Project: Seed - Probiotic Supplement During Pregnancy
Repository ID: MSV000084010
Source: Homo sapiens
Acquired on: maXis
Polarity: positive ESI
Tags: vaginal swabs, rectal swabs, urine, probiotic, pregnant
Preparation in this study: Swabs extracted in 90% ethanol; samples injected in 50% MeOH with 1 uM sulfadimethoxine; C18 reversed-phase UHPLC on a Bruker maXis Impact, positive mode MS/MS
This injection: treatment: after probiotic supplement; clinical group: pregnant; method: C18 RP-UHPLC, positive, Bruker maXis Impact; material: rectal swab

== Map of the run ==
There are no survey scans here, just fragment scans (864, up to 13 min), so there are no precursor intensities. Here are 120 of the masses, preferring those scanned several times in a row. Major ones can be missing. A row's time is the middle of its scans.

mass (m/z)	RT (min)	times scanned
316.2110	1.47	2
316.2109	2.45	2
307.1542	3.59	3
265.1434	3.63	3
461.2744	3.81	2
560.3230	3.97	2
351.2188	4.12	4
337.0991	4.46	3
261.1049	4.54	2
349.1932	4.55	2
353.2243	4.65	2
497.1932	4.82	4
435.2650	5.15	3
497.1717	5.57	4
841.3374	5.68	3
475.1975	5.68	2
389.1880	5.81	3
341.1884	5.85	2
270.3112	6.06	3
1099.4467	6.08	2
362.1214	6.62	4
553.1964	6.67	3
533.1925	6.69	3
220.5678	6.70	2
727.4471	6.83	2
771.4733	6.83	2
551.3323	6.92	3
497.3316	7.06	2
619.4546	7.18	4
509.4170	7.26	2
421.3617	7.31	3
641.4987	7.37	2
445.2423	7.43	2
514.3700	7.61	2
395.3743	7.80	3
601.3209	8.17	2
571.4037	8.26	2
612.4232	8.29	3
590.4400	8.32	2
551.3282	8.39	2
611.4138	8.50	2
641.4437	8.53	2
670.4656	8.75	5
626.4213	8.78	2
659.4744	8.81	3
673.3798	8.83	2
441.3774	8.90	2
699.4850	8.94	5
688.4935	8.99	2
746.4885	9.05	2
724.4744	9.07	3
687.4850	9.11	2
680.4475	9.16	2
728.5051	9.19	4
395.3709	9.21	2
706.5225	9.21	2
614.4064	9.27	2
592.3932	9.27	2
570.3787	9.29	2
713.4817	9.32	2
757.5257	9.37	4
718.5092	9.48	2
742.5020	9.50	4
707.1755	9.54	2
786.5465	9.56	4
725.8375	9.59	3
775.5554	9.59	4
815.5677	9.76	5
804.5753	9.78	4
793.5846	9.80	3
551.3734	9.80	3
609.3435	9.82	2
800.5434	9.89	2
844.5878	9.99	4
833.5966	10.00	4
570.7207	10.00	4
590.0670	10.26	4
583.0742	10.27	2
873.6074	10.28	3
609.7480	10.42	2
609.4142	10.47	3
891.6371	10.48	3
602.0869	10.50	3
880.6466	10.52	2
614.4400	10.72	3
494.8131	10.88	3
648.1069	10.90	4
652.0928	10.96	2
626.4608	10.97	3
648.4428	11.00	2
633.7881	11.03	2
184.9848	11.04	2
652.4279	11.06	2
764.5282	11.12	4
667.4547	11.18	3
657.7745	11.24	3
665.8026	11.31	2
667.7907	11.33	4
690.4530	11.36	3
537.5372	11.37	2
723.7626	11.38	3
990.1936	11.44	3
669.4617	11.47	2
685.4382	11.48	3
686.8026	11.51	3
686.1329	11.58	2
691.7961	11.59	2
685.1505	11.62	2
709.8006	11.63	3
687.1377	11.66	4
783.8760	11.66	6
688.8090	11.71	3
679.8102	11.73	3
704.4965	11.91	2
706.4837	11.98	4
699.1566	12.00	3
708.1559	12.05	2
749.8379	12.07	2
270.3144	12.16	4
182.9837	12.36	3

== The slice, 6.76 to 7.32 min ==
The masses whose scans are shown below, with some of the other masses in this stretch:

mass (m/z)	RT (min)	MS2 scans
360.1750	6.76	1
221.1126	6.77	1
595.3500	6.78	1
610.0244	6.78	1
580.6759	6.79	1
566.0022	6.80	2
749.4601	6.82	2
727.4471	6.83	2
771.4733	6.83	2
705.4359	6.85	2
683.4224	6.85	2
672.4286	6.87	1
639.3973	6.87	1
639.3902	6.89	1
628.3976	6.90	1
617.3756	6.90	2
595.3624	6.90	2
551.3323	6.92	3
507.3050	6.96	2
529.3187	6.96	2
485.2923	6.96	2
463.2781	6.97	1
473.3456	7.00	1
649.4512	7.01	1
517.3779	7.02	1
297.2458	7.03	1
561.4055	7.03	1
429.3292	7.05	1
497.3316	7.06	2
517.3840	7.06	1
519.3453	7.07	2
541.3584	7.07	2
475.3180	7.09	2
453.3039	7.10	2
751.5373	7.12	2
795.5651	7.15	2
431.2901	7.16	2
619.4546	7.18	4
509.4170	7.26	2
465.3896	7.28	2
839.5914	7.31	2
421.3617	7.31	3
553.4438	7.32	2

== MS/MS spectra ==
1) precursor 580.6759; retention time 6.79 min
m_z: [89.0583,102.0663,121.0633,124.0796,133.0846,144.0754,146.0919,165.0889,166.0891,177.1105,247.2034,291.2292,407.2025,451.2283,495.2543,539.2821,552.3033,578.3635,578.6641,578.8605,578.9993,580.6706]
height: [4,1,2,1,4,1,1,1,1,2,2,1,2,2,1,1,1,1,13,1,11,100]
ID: Small ions: 144.0754 C5H10N3O2+, 89.0583 C4H9O2+.

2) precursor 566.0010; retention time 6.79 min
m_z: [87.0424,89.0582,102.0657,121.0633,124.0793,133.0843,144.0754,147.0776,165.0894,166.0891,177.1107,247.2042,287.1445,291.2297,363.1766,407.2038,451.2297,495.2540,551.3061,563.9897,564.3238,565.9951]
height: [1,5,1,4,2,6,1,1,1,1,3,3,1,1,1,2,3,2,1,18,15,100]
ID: Small ions: 144.0754 C5H10N3O2+, 89.0582 C4H9O2+.

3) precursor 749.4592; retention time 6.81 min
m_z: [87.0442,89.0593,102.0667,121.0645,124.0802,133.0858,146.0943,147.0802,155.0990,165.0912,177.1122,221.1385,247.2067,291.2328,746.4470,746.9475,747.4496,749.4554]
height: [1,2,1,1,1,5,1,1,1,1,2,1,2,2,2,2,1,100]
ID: Ranked ion formulas (unconfirmed): C45H65O9+, score 0.08. Small ions: 89.0593 C4H9O2+, 87.0442 C4H7O2+.

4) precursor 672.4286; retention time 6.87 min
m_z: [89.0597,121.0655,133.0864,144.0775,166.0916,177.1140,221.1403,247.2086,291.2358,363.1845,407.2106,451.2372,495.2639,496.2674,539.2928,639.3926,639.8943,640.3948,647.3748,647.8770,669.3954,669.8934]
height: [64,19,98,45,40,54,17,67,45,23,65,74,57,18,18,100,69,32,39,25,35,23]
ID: Small ions: 89.0597 C4H9O2+.

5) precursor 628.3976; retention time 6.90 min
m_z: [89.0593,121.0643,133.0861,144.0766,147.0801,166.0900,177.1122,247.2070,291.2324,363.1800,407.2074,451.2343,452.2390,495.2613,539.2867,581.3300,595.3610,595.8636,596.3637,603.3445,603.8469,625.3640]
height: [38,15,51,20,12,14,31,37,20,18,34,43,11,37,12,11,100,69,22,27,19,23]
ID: Small ions: 89.0593 C4H9O2+.

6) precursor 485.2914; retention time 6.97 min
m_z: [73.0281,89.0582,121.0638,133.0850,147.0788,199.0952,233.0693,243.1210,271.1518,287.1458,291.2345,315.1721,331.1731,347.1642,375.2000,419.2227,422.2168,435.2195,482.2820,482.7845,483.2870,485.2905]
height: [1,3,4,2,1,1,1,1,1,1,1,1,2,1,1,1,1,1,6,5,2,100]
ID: Small ions: 89.0582 C4H9O2+, 73.0281 C3H5O2+.

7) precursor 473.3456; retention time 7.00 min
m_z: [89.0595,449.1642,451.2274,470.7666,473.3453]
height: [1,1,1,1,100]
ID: Tentative composition C24H50NaO7+. A better scan would help confirm this.

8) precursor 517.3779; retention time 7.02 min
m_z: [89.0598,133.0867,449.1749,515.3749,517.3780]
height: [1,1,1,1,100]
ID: Tentative composition C26H54NaO8+. A better scan would help confirm this. Confidence 0.63.
Chance of each structure for C26H54O8 [M+Na]+: Dodecylheptaglycol, CCCCCCCCCCCCOCCOCCOCCOCCOCCOCCOCCO, p=0.34 | other, p=0.66

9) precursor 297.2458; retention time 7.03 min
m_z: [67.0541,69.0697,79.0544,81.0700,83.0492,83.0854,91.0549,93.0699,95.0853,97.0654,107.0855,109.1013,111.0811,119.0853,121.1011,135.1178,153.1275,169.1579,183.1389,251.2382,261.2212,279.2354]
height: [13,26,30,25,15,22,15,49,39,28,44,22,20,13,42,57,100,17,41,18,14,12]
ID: Composition C18H33O3+; not identified further. Confidence 1.00.

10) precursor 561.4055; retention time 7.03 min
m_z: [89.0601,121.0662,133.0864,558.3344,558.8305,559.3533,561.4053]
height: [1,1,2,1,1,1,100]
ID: [M+Na]+ of C28H58O9; a weak lead is Octaethylene glycol monododecyl ether, CCCCCCCCCCCCOCCOCCOCCOCCOCCOCCOCCOCCO or something close to it. A better scan would help confirm this. Confidence 0.62.

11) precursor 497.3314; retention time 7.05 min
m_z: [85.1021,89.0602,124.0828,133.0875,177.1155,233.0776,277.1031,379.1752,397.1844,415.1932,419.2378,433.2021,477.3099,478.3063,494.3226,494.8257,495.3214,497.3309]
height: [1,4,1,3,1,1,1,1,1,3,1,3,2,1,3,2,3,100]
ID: Small ions: 89.0602 C4H9O2+, 85.1021 C6H13+.

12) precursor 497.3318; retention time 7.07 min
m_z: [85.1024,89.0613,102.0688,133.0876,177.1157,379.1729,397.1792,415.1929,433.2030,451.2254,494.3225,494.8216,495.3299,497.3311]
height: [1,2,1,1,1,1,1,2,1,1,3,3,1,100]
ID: Small ions: 89.0613 C4H9O2+, 85.1024 C6H13+.

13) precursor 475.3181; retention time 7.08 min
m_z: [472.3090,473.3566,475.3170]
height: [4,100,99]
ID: Tentative composition C27H43N2O5+. This spectrum alone may not be enough to confirm it.

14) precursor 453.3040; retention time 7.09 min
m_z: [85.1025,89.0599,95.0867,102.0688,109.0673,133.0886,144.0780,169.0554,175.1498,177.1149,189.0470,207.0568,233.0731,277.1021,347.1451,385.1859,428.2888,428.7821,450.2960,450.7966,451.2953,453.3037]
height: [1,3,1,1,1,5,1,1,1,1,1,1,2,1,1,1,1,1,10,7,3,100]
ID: Small ions: 95.0867 C7H11+, 89.0599 C4H9O2+, 85.1025 C6H13+.

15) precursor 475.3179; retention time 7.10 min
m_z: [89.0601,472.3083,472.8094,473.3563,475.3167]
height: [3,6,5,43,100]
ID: Tentative composition C27H43N2O5+. This spectrum alone may not be enough to confirm it.

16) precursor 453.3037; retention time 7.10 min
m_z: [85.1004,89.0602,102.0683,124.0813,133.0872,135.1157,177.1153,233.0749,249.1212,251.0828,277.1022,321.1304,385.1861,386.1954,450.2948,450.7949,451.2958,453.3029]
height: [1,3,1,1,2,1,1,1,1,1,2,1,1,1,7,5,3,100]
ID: Small ions: 89.0602 C4H9O2+, 85.1004 C6H13+.

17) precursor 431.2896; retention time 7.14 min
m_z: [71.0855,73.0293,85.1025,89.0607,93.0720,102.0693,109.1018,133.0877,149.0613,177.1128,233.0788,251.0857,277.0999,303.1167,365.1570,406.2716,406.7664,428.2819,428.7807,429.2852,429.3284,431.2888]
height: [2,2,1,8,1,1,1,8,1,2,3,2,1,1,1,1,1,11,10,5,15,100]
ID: Small ions: 109.1018 C8H13+, 89.0607 C4H9O2+, 85.1025 C6H13+, 73.0293 C3H5O2+, 71.0855 C5H11+.

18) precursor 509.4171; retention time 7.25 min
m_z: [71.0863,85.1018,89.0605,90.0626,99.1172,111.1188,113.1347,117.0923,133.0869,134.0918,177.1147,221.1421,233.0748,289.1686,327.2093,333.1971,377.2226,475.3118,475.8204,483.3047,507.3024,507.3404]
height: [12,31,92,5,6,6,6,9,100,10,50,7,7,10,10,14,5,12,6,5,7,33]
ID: Small ions: 111.1188 C8H15+, 99.1172 C7H15+, 89.0605 C4H9O2+, 85.1018 C6H13+, 71.0863 C5H11+.

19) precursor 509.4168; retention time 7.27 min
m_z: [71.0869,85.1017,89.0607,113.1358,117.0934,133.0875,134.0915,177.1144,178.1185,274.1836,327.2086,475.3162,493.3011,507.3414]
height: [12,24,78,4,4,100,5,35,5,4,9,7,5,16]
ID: Small ions: 89.0607 C4H9O2+, 85.1017 C6H13+, 71.0869 C5H11+.

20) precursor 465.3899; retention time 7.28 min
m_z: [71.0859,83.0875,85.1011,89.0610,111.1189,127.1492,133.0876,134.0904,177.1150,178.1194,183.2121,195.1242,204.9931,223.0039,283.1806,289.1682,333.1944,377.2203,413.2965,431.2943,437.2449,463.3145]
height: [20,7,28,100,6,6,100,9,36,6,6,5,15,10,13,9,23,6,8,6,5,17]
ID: Small ions: 111.1189 C8H15+, 89.0610 C4H9O2+, 85.1011 C6H13+, 83.0875 C6H11+, 71.0859 C5H11+.

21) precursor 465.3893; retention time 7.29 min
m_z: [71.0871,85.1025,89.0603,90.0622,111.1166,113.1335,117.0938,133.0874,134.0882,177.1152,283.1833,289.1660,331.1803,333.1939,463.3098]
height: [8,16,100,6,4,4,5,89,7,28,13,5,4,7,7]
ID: Small ions: 89.0603 C4H9O2+, 85.1025 C6H13+, 71.0871 C5H11+.

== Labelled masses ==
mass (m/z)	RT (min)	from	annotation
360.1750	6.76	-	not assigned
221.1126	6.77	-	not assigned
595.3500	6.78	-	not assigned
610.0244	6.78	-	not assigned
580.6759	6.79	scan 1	not assigned
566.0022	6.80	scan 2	not assigned
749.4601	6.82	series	likely an ethoxylated polymer, one of a series 44.026 Da apart in neutral mass
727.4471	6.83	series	likely an ethoxylated polymer, one of a series 44.026 Da apart in neutral mass
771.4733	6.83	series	likely an ethoxylated polymer, one of a series 44.026 Da apart in neutral mass
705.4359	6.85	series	likely an ethoxylated polymer, one of a series 44.026 Da apart in neutral mass
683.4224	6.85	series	likely an ethoxylated polymer, one of a series 44.026 Da apart in neutral mass
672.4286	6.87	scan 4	not assigned
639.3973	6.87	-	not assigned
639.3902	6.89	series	likely an ethoxylated polymer, one of a series 44.026 Da apart in neutral mass
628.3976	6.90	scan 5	not assigned
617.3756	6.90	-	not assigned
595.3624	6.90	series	likely an ethoxylated polymer, one of a series 44.026 Da apart in neutral mass
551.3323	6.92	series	likely an ethoxylated polymer, one of a series 44.026 Da apart in neutral mass
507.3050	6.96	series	likely an ethoxylated polymer, one of a series 44.026 Da apart in neutral mass
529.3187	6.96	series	likely an ethoxylated polymer, one of a series 44.026 Da apart in neutral mass
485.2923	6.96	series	likely an ethoxylated polymer, one of a series 44.026 Da apart in neutral mass
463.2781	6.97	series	likely an ethoxylated polymer, one of a series 44.026 Da apart in neutral mass
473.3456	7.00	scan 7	tentatively C24H50NaO7+
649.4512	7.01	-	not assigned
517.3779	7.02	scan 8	tentatively C26H54NaO8+
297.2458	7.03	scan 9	C18H33O3+
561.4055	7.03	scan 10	tentatively Octaethylene glycol monododecyl ether or an isomer, C28H58O9 [M+Na]+, usually a lab contaminant
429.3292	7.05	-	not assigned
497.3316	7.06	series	likely an ethoxylated polymer, one of a series 44.026 Da apart in neutral mass
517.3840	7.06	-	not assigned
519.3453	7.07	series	likely an ethoxylated polymer, one of a series 44.026 Da apart in neutral mass
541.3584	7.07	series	likely an ethoxylated polymer, one of a series 44.026 Da apart in neutral mass
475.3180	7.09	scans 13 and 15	tentatively C27H43N2O5+
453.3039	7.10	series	likely an ethoxylated polymer, one of a series 44.026 Da apart in neutral mass
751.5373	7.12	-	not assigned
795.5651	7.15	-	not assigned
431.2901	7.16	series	likely an ethoxylated polymer, one of a series 44.026 Da apart in neutral mass
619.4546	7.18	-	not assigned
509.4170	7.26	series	likely an ethoxylated polymer, one of a series 44.026 Da apart in neutral mass
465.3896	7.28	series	likely an ethoxylated polymer, one of a series 44.026 Da apart in neutral mass
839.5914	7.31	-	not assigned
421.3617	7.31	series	likely an ethoxylated polymer, one of a series 44.026 Da apart in neutral mass
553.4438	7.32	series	likely an ethoxylated polymer, one of a series 44.026 Da apart in neutral mass